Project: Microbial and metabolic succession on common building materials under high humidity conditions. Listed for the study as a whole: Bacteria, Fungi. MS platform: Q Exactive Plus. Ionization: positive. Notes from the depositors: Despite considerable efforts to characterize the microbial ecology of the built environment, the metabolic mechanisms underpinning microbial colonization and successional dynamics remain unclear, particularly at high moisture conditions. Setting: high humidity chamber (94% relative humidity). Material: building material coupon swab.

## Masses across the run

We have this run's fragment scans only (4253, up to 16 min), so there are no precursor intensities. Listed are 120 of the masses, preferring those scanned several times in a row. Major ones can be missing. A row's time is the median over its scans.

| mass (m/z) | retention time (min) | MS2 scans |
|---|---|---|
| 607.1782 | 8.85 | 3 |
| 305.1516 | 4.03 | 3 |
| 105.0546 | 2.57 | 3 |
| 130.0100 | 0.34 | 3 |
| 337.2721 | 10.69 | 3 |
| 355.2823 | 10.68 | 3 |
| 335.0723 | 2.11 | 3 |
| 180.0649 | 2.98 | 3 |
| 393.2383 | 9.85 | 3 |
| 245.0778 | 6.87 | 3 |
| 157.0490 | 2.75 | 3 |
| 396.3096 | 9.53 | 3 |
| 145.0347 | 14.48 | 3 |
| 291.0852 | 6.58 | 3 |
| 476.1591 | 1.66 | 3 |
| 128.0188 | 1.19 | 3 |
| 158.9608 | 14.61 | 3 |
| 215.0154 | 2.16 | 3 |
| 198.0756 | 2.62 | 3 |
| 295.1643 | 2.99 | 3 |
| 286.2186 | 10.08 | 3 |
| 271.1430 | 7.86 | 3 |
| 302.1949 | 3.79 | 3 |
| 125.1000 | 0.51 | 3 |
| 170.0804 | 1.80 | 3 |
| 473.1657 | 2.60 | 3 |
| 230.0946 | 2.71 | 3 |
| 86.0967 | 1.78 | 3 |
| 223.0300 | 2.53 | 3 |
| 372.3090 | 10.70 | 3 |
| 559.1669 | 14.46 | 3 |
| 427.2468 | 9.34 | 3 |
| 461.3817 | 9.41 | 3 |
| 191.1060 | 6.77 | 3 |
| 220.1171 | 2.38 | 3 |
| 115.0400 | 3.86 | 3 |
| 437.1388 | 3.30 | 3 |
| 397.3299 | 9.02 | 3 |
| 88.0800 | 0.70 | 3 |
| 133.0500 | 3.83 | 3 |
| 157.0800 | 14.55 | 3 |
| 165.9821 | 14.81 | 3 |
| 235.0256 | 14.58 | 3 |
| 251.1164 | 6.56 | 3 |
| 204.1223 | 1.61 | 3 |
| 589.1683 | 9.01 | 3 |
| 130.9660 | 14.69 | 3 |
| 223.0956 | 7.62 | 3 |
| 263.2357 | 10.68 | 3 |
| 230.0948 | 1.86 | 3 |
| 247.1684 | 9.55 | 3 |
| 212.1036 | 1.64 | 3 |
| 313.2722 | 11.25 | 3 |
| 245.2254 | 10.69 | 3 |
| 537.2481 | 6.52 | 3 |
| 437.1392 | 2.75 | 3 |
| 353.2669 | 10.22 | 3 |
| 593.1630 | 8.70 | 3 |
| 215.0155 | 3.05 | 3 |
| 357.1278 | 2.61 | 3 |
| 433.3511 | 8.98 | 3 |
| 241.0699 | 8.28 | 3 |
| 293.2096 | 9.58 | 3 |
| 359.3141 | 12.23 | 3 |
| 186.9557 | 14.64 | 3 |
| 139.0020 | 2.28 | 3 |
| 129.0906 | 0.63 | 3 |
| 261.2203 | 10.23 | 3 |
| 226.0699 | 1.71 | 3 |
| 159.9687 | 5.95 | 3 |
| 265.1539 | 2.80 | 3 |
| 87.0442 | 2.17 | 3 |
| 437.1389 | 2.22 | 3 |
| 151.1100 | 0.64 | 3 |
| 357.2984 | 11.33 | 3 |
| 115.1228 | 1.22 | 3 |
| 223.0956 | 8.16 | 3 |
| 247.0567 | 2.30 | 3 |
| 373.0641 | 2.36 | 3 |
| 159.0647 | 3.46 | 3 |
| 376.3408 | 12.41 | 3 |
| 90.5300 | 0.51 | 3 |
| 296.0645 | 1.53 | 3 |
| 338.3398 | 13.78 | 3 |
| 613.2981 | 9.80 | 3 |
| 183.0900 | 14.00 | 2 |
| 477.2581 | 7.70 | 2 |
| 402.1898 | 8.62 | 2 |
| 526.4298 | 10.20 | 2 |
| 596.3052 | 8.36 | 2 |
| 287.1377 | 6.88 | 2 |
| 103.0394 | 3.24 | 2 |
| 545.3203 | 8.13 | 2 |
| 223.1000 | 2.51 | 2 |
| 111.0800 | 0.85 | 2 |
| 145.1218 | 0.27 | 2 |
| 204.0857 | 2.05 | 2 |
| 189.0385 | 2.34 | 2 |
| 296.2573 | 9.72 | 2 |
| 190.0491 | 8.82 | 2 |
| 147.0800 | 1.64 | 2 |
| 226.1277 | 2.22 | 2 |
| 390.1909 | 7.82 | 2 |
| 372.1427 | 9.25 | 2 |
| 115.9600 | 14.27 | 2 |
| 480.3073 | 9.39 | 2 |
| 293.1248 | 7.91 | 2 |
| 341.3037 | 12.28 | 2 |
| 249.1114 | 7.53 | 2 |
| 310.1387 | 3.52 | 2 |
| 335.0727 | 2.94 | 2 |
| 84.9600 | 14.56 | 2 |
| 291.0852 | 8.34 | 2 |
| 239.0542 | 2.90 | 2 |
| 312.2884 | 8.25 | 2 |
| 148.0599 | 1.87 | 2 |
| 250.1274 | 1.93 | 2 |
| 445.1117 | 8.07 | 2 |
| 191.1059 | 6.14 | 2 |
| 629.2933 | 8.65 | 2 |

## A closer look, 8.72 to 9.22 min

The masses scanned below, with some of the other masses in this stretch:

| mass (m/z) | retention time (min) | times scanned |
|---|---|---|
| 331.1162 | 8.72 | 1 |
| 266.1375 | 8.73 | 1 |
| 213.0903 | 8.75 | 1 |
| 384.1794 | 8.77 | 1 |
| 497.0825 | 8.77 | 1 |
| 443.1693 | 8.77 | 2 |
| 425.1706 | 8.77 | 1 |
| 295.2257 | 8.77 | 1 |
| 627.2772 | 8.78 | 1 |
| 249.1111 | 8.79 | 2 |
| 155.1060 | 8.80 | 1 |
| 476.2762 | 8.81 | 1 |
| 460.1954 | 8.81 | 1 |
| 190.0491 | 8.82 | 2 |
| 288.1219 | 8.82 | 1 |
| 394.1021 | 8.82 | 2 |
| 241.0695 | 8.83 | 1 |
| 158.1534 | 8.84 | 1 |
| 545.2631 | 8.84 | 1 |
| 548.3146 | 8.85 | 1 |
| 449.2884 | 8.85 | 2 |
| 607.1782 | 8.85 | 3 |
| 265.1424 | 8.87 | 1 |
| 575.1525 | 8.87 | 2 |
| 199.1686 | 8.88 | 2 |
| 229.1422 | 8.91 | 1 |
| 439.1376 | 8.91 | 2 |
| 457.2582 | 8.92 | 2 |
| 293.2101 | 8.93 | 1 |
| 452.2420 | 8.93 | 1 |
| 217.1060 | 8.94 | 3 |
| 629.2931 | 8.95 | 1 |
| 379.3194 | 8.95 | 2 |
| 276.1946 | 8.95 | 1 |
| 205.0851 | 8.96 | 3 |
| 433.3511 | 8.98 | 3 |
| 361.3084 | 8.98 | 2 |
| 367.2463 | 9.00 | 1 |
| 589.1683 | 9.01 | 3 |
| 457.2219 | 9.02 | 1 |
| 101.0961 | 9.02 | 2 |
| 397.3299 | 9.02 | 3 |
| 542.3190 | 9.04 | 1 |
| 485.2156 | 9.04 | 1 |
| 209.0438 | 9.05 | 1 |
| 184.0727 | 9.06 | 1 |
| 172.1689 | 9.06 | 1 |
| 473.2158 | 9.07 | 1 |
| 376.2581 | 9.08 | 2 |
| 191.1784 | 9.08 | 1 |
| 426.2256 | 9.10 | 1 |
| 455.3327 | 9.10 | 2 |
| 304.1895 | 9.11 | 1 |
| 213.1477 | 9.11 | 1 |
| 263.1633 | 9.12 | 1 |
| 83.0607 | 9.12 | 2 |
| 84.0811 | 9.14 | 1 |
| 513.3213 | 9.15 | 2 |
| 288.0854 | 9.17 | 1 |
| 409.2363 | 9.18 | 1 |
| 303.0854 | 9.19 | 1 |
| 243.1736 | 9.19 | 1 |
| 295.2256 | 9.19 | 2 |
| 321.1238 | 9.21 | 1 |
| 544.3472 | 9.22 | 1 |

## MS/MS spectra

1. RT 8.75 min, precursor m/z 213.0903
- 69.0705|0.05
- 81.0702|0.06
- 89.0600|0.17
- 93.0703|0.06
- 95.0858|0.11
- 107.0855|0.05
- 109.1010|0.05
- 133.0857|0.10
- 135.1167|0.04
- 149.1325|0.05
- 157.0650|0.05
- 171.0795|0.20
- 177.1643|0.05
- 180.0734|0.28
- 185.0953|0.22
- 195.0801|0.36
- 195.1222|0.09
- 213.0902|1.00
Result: The ion is C14H13O2+.

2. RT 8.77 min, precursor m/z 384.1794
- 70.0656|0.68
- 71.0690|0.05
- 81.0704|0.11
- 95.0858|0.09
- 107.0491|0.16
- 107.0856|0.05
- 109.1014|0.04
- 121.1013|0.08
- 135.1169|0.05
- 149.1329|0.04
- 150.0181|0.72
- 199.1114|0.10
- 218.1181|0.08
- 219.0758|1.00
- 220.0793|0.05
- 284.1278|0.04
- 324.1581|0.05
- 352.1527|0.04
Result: Low-mass fragments fit 121.1013 C9H13+, 107.0491 C7H7O+, 95.0858 C7H11+, 81.0704 C6H9+, 70.0656 C4H8N+.

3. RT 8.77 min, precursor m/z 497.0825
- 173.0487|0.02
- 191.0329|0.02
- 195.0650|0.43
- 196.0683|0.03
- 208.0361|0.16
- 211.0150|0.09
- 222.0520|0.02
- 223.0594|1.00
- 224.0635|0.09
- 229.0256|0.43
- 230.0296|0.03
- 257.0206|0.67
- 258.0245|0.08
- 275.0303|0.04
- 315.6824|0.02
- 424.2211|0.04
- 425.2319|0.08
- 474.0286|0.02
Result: Ion formula probably C22H22ClO11+. (p = 0.59). Likely class: Benzopyrans.
Possible structures for C22H21ClO11 [M+H]+ (probability): COc1c(O)cc2c(c1O)C(=O)OC(C)C2Oc1c(Cl)c2c(c(O)c1OC)C(=O)OC(C)C2O (48%); not listed (52%)
Peaks: 257.0206 = C11H10ClO5+; 229.0256 = C10H10ClO4+; 223.0594 = C11H11O5+; 211.0150 = C10H8ClO3+; 208.0361 = C10H8O5+•; 195.0650 = C10H11O4+

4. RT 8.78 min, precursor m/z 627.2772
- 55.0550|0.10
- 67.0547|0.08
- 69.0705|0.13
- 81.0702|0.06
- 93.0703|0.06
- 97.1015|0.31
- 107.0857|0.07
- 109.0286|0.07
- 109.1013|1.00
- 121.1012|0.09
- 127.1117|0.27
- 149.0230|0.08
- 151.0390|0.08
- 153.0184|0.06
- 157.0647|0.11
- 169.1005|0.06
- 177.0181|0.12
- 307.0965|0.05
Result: Candidate ion formulas, none certain: C34H43O11+ 0.64. Top candidate: [M+H]+ of C34H42O11. If C34H43O11+: fragments: 307.0965 C19H15O4+, 177.0181 C9H5O4+, 169.1005 C13H13+, 157.0647 C11H9O+, 153.0184 C7H5O4+, 151.0390 C8H7O3+, 149.0230 C8H5O3+, 127.1117 C8H15O+, 121.1012 C9H13+, 109.1013 C8H13+, 109.0286 C6H5O2+, 107.0857 C8H11+, 97.1015 C7H13+, 93.0703 C7H9+, 81.0702 C6H9+, 69.0705 C5H9+, 67.0547 C5H7+, 55.0550 C4H7+.

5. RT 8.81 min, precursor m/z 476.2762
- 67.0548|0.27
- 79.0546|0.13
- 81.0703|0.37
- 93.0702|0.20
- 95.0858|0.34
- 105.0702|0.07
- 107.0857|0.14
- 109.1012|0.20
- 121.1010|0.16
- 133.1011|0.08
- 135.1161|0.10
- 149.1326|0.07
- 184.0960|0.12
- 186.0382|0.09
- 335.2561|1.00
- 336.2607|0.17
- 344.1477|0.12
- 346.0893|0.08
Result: lysophosphatidylethanolamine; LPE 18:3; C23H42NO7P; [M+H]+.
Peaks: 184.0960 = C9H14NO3+; 149.1326 = C11H17+; 135.1161 = C10H15+; 133.1011 = C10H13+; 121.1010 = C9H13+; 109.1012 = C8H13+; 107.0857 = C8H11+; 105.0702 = C8H9+; 95.0858 = C7H11+; 93.0702 = C7H9+; 81.0703 = C6H9+; 79.0546 = C6H7+; 67.0548 = C5H7+

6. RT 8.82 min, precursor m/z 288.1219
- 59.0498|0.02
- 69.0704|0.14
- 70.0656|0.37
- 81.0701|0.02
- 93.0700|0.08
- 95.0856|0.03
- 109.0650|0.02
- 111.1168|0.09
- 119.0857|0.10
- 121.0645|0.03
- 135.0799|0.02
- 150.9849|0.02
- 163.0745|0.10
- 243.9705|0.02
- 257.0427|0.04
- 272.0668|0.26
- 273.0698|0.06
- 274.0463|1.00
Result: Ion formula probably C16H18NO4+.

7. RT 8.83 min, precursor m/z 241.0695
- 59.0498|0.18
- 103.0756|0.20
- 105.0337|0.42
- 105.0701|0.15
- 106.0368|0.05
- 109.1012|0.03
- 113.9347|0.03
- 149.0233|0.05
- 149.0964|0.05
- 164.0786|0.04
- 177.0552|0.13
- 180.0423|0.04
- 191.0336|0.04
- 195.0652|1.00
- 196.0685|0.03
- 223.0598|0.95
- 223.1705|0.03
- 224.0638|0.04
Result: Likely formula C11H12O6 ([M+H]+, ion C11H13O6+). (p = 0.98).
Peaks: 223.0598 = C11H11O5+ loss of H2O; 195.0652 = C10H11O4+ loss of CH2O2; 177.0552 = C10H9O3+ loss of CH2O2 + H2O; 149.0233 = C8H5O3+ loss of C3H8O3; 105.0701 = C8H9+; 105.0337 = C7H5O+; 59.0498 = C3H7O+

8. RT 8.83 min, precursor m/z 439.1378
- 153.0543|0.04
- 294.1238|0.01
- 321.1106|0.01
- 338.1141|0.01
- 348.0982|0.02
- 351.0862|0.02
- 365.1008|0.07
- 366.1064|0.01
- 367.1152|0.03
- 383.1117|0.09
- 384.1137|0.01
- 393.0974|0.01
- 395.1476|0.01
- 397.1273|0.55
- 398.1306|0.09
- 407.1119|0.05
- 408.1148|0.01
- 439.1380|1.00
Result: The ion is C24H23O8+. (p = 1.00). Likely class: Coumarins and derivatives.
Peaks: 439.1380 = C24H23O8+ precursor; 407.1119 = C23H19O7+ loss of CH4O; 397.1273 = C22H21O7+ loss of C2H2O; 383.1117 = C21H19O7+ loss of C3H4O; 365.1008 = C21H17O6+ loss of C3H6O2; 153.0543 = C8H9O3+

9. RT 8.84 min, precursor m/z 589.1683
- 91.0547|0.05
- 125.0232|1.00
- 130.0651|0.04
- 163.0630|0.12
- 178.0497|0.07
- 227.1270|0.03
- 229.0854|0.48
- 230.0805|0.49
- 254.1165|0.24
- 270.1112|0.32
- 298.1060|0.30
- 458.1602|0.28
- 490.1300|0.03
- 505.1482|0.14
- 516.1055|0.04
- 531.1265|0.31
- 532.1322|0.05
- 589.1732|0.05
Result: Ion formula probably C32H29O11+. This ion alone may not settle the call. (p = 0.73).
Peaks: 589.1732 = C32H29O11+ precursor; 531.1265 = C29H23O10+ loss of C3H6O; 505.1482 = C28H25O9+ loss of C4H4O2; 229.0854 = C14H13O3+; 125.0232 = C6H5O3+; 91.0547 = C7H7+

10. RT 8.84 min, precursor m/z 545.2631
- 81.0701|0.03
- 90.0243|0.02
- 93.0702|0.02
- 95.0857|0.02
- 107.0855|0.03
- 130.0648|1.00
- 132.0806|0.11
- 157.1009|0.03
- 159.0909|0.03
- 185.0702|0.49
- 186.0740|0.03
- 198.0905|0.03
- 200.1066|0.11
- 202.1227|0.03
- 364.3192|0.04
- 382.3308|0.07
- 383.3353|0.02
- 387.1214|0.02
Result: The ion is C32H37N2O6+. (p = 0.93).
Peaks: 200.1066 = C13H14NO+; 185.0702 = C11H9N2O+; 132.0806 = C9H10N+; 130.0648 = C9H8N+

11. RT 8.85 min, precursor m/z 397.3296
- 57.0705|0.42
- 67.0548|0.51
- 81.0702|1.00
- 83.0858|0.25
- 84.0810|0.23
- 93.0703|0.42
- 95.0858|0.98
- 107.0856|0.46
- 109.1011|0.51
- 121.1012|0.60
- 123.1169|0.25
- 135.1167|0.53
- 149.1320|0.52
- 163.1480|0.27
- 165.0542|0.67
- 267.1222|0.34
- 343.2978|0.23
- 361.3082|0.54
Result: Low-mass fragments fit 163.1480 C12H19+, 149.1320 C11H17+, 135.1167 C10H15+, 123.1169 C9H15+, 121.1012 C9H13+, 109.1011 C8H13+, 107.0856 C8H11+, 95.0858 C7H11+, 93.0703 C7H9+, 84.0810 C5H10N+, 83.0858 C6H11+, 81.0702 C6H9+, 67.0548 C5H7+.

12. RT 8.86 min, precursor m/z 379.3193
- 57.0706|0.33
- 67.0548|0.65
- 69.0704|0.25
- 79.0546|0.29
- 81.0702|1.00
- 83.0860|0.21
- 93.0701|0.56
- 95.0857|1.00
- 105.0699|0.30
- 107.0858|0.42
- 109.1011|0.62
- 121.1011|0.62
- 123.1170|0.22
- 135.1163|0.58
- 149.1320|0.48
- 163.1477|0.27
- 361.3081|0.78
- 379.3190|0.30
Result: The ion is C24H43O3+. (p = 0.98).
Peaks: 379.3190 = C24H43O3+ precursor; 163.1477 = C12H19+; 149.1320 = C11H17+; 135.1163 = C10H15+; 123.1170 = C9H15+; 121.1011 = C9H13+; 109.1011 = C8H13+; 107.0858 = C8H11+; 105.0699 = C8H9+; 95.0857 = C7H11+; 93.0701 = C7H9+; 83.0860 = C6H11+; 81.0702 = C6H9+; 79.0546 = C6H7+; 69.0704 = C5H9+; 67.0548 = C5H7+; 57.0706 = C4H9+

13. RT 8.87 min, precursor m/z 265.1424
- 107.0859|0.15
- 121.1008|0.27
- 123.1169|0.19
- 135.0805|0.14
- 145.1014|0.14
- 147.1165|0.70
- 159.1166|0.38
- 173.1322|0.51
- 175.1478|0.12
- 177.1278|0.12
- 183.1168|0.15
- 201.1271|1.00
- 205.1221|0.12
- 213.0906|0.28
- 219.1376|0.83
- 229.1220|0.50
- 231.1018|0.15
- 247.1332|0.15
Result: The ion is C15H21O4+. (p = 1.00). Likely class: Prenol lipids.
Peaks: 247.1332 = C15H19O3+ loss of H2O; 231.1018 = C14H15O3+; 229.1220 = C15H17O2+ loss of 2 H2O; 219.1376 = C14H19O2+ loss of CH2O2; 213.0906 = C14H13O2+; 205.1221 = C13H17O2+ loss of C2H4O2; 201.1271 = C14H17O+ loss of CH2O2 + H2O; 183.1168 = C14H15+; 177.1278 = C12H17O+ loss of C3H4O3; 175.1478 = C13H19+ loss of C2H2O4; 173.1322 = C13H17+ loss of C2H4O4; 159.1166 = C12H15+; 147.1165 = C11H15+; 145.1014 = C11H13+; 135.0805 = C9H11O+; 123.1169 = C9H15+; 121.1008 = C9H13+; 107.0859 = C8H11+

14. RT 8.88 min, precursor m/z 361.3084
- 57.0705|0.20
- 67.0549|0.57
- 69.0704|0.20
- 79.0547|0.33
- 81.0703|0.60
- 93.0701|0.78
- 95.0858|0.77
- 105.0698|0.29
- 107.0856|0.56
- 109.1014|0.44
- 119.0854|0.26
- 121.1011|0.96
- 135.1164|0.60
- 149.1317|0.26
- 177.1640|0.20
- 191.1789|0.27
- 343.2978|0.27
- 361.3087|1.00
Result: The ion is C24H41O2+. (p = 1.00). Likely class: Fatty Acyls.
Peaks: 361.3087 = C24H41O2+ precursor; 191.1789 = C14H23+; 177.1640 = C13H21+; 149.1317 = C11H17+; 135.1164 = C10H15+; 121.1011 = C9H13+; 119.0854 = C9H11+; 109.1014 = C8H13+; 107.0856 = C8H11+; 105.0698 = C8H9+; 95.0858 = C7H11+; 93.0701 = C7H9+; 81.0703 = C6H9+; 79.0547 = C6H7+; 69.0704 = C5H9+; 67.0549 = C5H7+; 57.0705 = C4H9+

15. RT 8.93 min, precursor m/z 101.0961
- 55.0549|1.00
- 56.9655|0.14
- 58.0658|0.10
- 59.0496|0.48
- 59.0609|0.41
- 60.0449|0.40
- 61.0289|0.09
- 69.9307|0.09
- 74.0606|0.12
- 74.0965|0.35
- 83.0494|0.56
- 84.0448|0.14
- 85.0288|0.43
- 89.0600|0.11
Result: Likely formula C6H12O ([M+H]+, ion C6H13O+).

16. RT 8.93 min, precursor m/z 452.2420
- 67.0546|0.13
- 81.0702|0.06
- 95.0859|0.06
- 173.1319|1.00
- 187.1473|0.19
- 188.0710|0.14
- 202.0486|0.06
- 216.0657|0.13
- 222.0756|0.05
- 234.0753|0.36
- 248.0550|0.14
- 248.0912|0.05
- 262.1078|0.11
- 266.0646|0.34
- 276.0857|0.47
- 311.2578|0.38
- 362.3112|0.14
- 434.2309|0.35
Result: Low-mass fragments fit 173.1319 C13H17+, 95.0859 C7H11+, 81.0702 C6H9+, 67.0546 C5H7+. Candidate ion formulas, none certain: C19H38N3O7S+ 0.09.

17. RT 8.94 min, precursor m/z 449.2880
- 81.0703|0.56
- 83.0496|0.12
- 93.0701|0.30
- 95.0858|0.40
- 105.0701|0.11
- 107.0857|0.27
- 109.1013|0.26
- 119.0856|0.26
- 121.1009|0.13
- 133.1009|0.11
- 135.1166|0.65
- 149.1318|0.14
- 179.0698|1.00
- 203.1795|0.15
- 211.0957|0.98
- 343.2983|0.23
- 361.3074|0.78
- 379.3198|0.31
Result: [M+H]+ of C26H40O6; best candidate, uncertain: COC(=O)C1=C(C)C(C)(CC=C(C)CCC=C(C)CCC(O)C(C)(C)O)C(O)=C(C)C1=O. (p = 0.60). Likely class: Prenol lipids.
Possible structures for C26H40O6 [M+H]+ (probability): COC(=O)C1=C(C)C(C)(CC=C(C)CCC=C(C)CCC(O)C(C)(C)O)C(O)=C(C)C1=O (60%); COC(=O)C1=C(C)C(C)(CC=C(C)CCC2C(C)(O)CCC(O)C2(C)C)C(=O)C(C)=C1O (7%); not listed (33%)
Peaks: 343.2983 = C24H39O+; 211.0957 = C11H15O4+; 203.1795 = C15H23+; 179.0698 = C10H11O3+; 149.1318 = C11H17+; 135.1166 = C10H15+; 133.1009 = C10H13+; 121.1009 = C9H13+; 119.0856 = C9H11+; 109.1013 = C8H13+; 107.0857 = C8H11+; 105.0701 = C8H9+; 95.0858 = C7H11+; 93.0701 = C7H9+; 83.0496 = C5H7O+; 81.0703 = C6H9+

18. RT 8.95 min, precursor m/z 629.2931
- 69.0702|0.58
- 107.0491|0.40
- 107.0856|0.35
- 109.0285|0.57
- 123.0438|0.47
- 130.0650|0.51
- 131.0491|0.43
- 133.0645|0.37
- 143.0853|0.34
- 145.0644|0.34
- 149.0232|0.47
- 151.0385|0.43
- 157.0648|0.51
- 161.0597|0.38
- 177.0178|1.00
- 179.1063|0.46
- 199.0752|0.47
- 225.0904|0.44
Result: Ion formula probably C34H45O11+. (p = 0.63).
Peaks: 225.0904 = C15H13O2+; 199.0752 = C13H11O2+; 179.1063 = C11H15O2+; 177.0178 = C9H5O4+; 161.0597 = C10H9O2+; 157.0648 = C11H9O+; 151.0385 = C8H7O3+; 149.0232 = C8H5O3+; 145.0644 = C10H9O+; 143.0853 = C11H11+; 133.0645 = C9H9O+; 131.0491 = C9H7O+; 123.0438 = C7H7O2+; 109.0285 = C6H5O2+; 107.0856 = C8H11+; 107.0491 = C7H7O+; 69.0702 = C5H9+

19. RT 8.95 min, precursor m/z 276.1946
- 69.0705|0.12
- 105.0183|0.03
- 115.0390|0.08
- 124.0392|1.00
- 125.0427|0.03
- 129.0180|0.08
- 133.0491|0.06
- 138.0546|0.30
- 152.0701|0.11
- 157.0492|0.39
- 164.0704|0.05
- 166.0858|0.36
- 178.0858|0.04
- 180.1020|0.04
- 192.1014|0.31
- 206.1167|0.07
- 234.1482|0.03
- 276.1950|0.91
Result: Likely formula C17H25NO2 ([M+H]+, ion C17H26NO2+). (p = 0.89).
Possible structures for C17H25NO2 [M+H]+ (probability): CCC1Oc2cc[nH]c(=O)c2C2C(C)CC(C)CC12C (20%); CC1CC(C)C2c3c(ccn(O)c3=O)CC(C)C2(C)C1 (9%); not listed (71%)
Peaks: 276.1950 = C17H26NO2+ precursor; 206.1167 = C12H16NO2+ loss of C5H10; 192.1014 = C11H14NO2+ loss of C6H12; 180.1020 = C10H14NO2+ loss of C7H12; 178.0858 = C10H12NO2+ loss of C7H14; 166.0858 = C9H12NO2+; 164.0704 = C9H10NO2+; 152.0701 = C8H10NO2+; 138.0546 = C7H8NO2+; 124.0392 = C6H6NO2+; 69.0705 = C5H9+

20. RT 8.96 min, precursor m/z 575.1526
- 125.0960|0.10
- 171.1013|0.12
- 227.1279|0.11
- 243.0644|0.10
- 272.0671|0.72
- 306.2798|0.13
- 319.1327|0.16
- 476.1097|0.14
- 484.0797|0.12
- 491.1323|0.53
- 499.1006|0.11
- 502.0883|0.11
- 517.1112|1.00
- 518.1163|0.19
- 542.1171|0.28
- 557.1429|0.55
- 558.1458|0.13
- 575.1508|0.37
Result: Tentatively Aurasperone F, COc1cc(OC)c2c(O)c3c(=O)cc(C)oc3c(-c3c(O)cc4cc5c(c(O)c4c3OC)C(=O)CC(C)(O)O5)c2c1 or a related isomer (C31H26O11, [M+H]+). (p = 0.51). Likely class: Naphthopyrans.
Possible structures for C31H26O11 [M+H]+ (probability): Aurasperone F, COc1cc(OC)c2c(O)c3c(=O)cc(C)oc3c(-c3c(O)cc4cc5c(c(O)c4c3OC)C(=O)CC(C)(O)O5)c2c1 (5%); Nigerasperone C, COc1cc(OC)c2c(O)c3c(c(-c4c(OC)c5c(O)c6c(O)cc(C)oc6cc5cc4=O)c2c1)OC(C)(O)CC3=O (4%); COc1cc(OC)c2c(O)c3c(c(-c4c(O)cc5cc(O)c6c(=O)cc(C)oc6c5c4OC)c2c1)OC(C)(O)CC3=O (4%); not listed (87%)
Peaks: 575.1508 = C31H27O11+ precursor; 557.1429 = C31H25O10+ loss of H2O; 517.1112 = C28H21O10+ loss of C3H6O; 502.0883 = C27H18O10+•; 499.1006 = C28H19O9+ loss of C3H8O2; 491.1323 = C27H23O9+ loss of C4H4O2; 484.0797 = C27H16O9+•; 476.1097 = C26H20O9+•; 319.1327 = C21H19O3+; 272.0671 = C15H12O5+•; 243.0644 = C14H11O4+; 171.1013 = C9H15O3+; 125.0960 = C8H13O+

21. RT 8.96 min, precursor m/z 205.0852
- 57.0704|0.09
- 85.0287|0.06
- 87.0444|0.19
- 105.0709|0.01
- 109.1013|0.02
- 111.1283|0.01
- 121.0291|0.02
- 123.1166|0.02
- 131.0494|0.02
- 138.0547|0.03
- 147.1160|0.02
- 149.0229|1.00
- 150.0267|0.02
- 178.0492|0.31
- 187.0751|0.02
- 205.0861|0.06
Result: [M+H-H2O]+ of C12H14O4; best candidate, uncertain: Monobutyl phthalate, CCCCOC(=O)c1ccccc1C(=O)O. (p = 0.64).
Possible structures for C12H14O4 [M+H-H2O]+ (probability): Monobutyl phthalate, CCCCOC(=O)c1ccccc1C(=O)O (64%); not listed (36%)
Peaks: 205.0861 = C12H13O3+ precursor; 149.0229 = C8H5O3+ loss of C4H8; 87.0444 = C4H7O2+; 85.0287 = C4H5O2+; 57.0704 = C4H9+

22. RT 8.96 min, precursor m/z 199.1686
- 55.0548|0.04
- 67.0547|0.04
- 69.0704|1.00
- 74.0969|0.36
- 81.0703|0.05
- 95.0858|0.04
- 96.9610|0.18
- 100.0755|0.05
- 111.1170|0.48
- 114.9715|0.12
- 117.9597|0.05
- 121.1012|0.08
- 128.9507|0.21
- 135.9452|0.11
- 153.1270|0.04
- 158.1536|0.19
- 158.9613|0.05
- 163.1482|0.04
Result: Likely formula C12H22O2 ([M+H]+, ion C12H23O2+). (p = 0.88).
Peaks: 121.1012 = C9H13+; 111.1170 = C8H15+ loss of C4H8O2; 95.0858 = C7H11+; 81.0703 = C6H9+; 69.0704 = C5H9+; 67.0547 = C5H7+

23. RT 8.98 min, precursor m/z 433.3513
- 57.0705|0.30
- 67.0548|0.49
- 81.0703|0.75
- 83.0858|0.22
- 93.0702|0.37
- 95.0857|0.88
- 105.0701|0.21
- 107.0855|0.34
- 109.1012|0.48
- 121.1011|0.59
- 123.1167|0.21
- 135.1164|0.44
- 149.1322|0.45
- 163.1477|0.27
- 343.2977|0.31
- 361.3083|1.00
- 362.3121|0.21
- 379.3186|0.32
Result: Likely formula C24H48O6 ([M+H]+, ion C24H49O6+). (p = 0.76).
Possible structures for C24H48O6 [M+H]+ (probability): CCCCCCCC(O)C(O)CCC(O)C(O)CCCCCCCCCCC(=O)O (in silico) (6%); Tetrasclerol F, CCCCCCCCCC(O)C(O)CCC(O)C(O)CCCCCCCCC(=O)O (4%); not listed (90%)
Peaks: 163.1477 = C12H19+; 149.1322 = C11H17+; 135.1164 = C10H15+; 123.1167 = C9H15+; 121.1011 = C9H13+; 109.1012 = C8H13+; 107.0855 = C8H11+; 105.0701 = C8H9+; 95.0857 = C7H11+; 93.0702 = C7H9+; 83.0858 = C6H11+; 81.0703 = C6H9+; 67.0548 = C5H7+; 57.0705 = C4H9+

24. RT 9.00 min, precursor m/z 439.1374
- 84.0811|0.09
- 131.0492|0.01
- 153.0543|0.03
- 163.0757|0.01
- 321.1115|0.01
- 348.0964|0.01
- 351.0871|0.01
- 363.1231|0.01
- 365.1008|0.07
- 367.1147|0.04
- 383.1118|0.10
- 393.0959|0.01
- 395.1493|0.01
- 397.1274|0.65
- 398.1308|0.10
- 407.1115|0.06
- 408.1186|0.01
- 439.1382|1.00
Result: Neutral losses: C2H2O to 397.1274. Low-mass fragments fit 153.0543 C8H9O3+, 84.0811 C5H10N+. Candidate ion formulas, none certain: C16H27N2O10S+ 0.17.

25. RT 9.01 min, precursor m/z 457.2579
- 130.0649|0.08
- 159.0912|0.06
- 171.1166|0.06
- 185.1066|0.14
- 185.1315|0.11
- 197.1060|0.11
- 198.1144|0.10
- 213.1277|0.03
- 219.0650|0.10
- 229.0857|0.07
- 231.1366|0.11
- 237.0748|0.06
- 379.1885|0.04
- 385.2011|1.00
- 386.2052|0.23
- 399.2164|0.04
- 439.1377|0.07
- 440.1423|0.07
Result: Ion formula probably C28H33N4O2+. (p = 0.59).
Peaks: 385.2011 = C24H25N4O+ loss of C4H8O; 231.1366 = C13H17N3O+•; 185.1315 = C14H17+; 185.1066 = C12H13N2+; 171.1166 = C13H15+; 159.0912 = C10H11N2+; 130.0649 = C9H8N+

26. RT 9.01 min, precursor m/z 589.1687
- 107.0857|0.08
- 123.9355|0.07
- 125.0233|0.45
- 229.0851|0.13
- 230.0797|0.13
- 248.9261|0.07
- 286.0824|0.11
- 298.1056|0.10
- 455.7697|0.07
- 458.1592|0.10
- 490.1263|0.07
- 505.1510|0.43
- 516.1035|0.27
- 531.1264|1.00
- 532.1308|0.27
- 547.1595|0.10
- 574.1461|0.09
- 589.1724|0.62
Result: Ion formula probably C32H29O11+. This ion alone may not settle the call. (p = 0.68).
Peaks: 589.1724 = C32H29O11+ precursor; 547.1595 = C30H27O10+ loss of C2H2O; 531.1264 = C29H23O10+ loss of C3H6O; 516.1035 = C28H20O10+•; 505.1510 = C28H25O9+ loss of C4H4O2; 298.1056 = C14H18O7+•; 286.0824 = C16H14O5+•; 229.0851 = C14H13O3+; 125.0233 = C6H5O3+; 107.0857 = C8H11+

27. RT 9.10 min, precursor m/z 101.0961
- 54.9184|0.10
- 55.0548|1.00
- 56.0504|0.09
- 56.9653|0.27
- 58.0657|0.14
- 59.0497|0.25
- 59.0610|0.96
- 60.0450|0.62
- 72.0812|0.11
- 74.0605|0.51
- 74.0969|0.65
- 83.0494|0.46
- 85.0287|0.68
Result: Likely formula C6H12O ([M+H]+, ion C6H13O+). Much of the strong signal is not assigned to this ion.

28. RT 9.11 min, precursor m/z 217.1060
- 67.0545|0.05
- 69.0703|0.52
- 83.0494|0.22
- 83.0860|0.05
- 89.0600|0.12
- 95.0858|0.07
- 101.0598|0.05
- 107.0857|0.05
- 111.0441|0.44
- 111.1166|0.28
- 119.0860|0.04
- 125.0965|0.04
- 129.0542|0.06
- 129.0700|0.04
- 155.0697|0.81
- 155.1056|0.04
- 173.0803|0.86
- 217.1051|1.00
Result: Candidate ion formulas, none certain: C10H17O5+ 0.89. If C10H17O5+: assigned ions: 173.0803 C8H13O4+, 155.1056 C9H15O2+, 155.0697 C8H11O3+, 129.0542 C6H9O3+, 125.0965 C8H13O+, 119.0860 C9H11+, 111.1166 C8H15+, 111.0441 C6H7O2+, 107.0857 C8H11+, 101.0598 C5H9O2+, 95.0858 C7H11+, 89.0600 C4H9O2+, 83.0860 C6H11+, 83.0494 C5H7O+, 69.0703 C5H9+, 67.0545 C5H7+.

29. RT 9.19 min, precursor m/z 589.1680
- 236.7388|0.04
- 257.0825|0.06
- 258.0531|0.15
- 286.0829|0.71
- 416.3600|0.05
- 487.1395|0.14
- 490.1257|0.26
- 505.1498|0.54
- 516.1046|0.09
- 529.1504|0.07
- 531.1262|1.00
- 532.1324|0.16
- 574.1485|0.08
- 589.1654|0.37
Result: Likely formula C32H28O11 ([M+H]+, ion C32H29O11+). (p = 0.97). Likely class: Naphthopyrans.
Possible structures for C32H28O11 [M+H]+ (probability): Aurasperone E, COc1cc(OC)c2c(O)c3c(=O)cc(C)oc3c(-c3c(OC)cc4cc5c(c(O)c4c3OC)C(=O)CC(C)(O)O5)c2c1 (7%); Rubasperone F, COc1cc(OC)c2c(O)c3c(=O)cc(C)oc3c(-c3c(OC)cc(OC)c4c(O)c5c(cc34)OC(C)(O)CC5=O)c2c1 (4%); 2-hydroxydihydronigerone, COc1cc(OC)c2c(O)c3c(c(-c4c5cc(OC)cc(OC)c5c(O)c5c(=O)cc(C)oc45)c2c1)OC(C)(O)CC3=O (3%); not listed (86%)
Peaks: 589.1654 = C32H29O11+ precursor; 531.1262 = C29H23O10+ loss of C3H6O; 529.1504 = C30H25O9+ loss of C2H4O2; 505.1498 = C28H25O9+ loss of C4H4O2; 490.1257 = C27H22O9+•; 487.1395 = C28H23O8+; 286.0829 = C16H14O5+•; 258.0531 = C14H10O5+•

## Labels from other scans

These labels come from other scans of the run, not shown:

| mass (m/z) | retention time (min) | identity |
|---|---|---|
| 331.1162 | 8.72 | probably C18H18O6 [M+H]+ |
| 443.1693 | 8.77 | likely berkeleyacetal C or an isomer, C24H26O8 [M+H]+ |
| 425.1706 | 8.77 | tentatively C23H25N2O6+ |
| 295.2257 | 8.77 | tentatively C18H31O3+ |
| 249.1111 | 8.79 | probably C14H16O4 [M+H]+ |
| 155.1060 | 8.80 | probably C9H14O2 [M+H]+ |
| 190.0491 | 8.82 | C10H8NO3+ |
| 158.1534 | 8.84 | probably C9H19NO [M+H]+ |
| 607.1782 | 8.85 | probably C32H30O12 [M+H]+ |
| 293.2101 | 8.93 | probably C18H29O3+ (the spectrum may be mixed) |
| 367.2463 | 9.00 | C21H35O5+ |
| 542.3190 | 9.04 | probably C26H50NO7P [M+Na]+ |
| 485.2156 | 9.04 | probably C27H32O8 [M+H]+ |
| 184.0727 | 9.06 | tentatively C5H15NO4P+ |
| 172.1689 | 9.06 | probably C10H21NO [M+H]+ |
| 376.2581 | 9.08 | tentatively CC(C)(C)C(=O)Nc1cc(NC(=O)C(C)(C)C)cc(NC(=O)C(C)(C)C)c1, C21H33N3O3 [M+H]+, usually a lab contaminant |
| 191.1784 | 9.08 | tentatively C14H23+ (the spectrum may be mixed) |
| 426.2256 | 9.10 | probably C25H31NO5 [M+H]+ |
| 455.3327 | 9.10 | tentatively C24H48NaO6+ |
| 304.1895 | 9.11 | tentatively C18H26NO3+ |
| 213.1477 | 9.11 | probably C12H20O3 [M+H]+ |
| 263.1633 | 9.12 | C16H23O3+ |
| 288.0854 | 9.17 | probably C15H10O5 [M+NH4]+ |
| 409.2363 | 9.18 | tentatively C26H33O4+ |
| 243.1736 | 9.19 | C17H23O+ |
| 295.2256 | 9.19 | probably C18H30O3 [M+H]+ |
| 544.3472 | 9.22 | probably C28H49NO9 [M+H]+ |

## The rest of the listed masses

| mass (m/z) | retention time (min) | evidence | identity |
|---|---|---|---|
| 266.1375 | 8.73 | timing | probably [M+NH4]+ of the molecule that gives 249.1111 (C14H16O4) |
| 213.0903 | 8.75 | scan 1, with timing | probably [M+H-2H2O]+ of the molecule that gives 249.1111 (C14H16O4) |
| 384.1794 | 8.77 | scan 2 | unknown |
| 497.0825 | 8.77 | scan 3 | tentatively C22H22ClO11+ |
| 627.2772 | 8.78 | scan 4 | unknown |
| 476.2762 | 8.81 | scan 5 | LPE 18:3, C23H42NO7P [M+H]+ |
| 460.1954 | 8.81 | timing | probably [M+NH4]+ of the molecule that gives 443.1693 (likely berkeleyacetal C or an isomer) |
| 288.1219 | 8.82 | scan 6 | tentatively C16H18NO4+ |
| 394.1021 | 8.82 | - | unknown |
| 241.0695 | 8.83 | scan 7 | probably C11H12O6 [M+H]+ |
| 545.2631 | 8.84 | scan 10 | C32H37N2O6+ |
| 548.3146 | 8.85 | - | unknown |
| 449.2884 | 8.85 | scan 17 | tentatively COC(=O)C1=C(C)C(C)(CC=C(C)CCC=C(C)CCC(O)C(C)(C)O)C(O)=C(C)C1=O, C26H40O6 [M+H]+ |
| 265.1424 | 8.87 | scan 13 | C15H21O4+ |
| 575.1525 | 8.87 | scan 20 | tentatively Aurasperone F or an isomer, C31H26O11 [M+H]+ |
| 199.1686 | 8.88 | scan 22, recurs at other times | probably C12H22O2 [M+H]+ (perhaps background, or a peak's tail) |
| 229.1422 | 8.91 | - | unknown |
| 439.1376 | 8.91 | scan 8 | C24H23O8+ |
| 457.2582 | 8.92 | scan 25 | tentatively C28H33N4O2+ |
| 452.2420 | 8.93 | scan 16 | unknown |
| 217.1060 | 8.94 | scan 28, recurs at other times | unknown (perhaps background, or a peak's tail) |
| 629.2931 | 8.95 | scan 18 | tentatively C34H45O11+ |
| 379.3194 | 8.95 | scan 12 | C24H43O3+ |
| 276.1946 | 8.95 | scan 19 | probably C17H25NO2 [M+H]+ |
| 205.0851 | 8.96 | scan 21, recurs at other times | tentatively Monobutyl phthalate, C12H14O4 [M+H-H2O]+, usually a lab contaminant (perhaps background, or a peak's tail) |
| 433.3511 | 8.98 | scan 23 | probably C24H48O6 [M+H]+ |
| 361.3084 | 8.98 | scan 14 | C24H41O2+ |
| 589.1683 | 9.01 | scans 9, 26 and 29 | probably C32H28O11 [M+H]+ |
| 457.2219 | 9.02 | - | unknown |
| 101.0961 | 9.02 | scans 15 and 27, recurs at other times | probably C6H12O [M+H]+ (perhaps background, or a peak's tail) |
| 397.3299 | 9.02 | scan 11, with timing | probably [M+H-2H2O]+ of the molecule that gives 433.3511 (C24H48O6) |
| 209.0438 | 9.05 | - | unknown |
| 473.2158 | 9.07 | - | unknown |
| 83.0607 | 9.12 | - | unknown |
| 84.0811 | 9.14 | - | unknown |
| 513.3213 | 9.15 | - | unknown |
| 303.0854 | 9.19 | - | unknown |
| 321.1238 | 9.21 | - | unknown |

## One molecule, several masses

- At 8.77 min, 2 masses probably come from one molecule, likely berkeleyacetal C or an isomer (C24H26O8): 443.1693 [M+H]+ and 460.1954 [M+NH4]+.
- At 8.79 min, 3 masses probably come from one molecule, C14H16O4: 249.1111 [M+H]+, 266.1375 [M+NH4]+ and 213.0903 [M+H-2H2O]+.
- At 8.98 min, 2 masses probably come from one molecule, C24H48O6: 433.3511 [M+H]+ and 397.3299 [M+H-2H2O]+.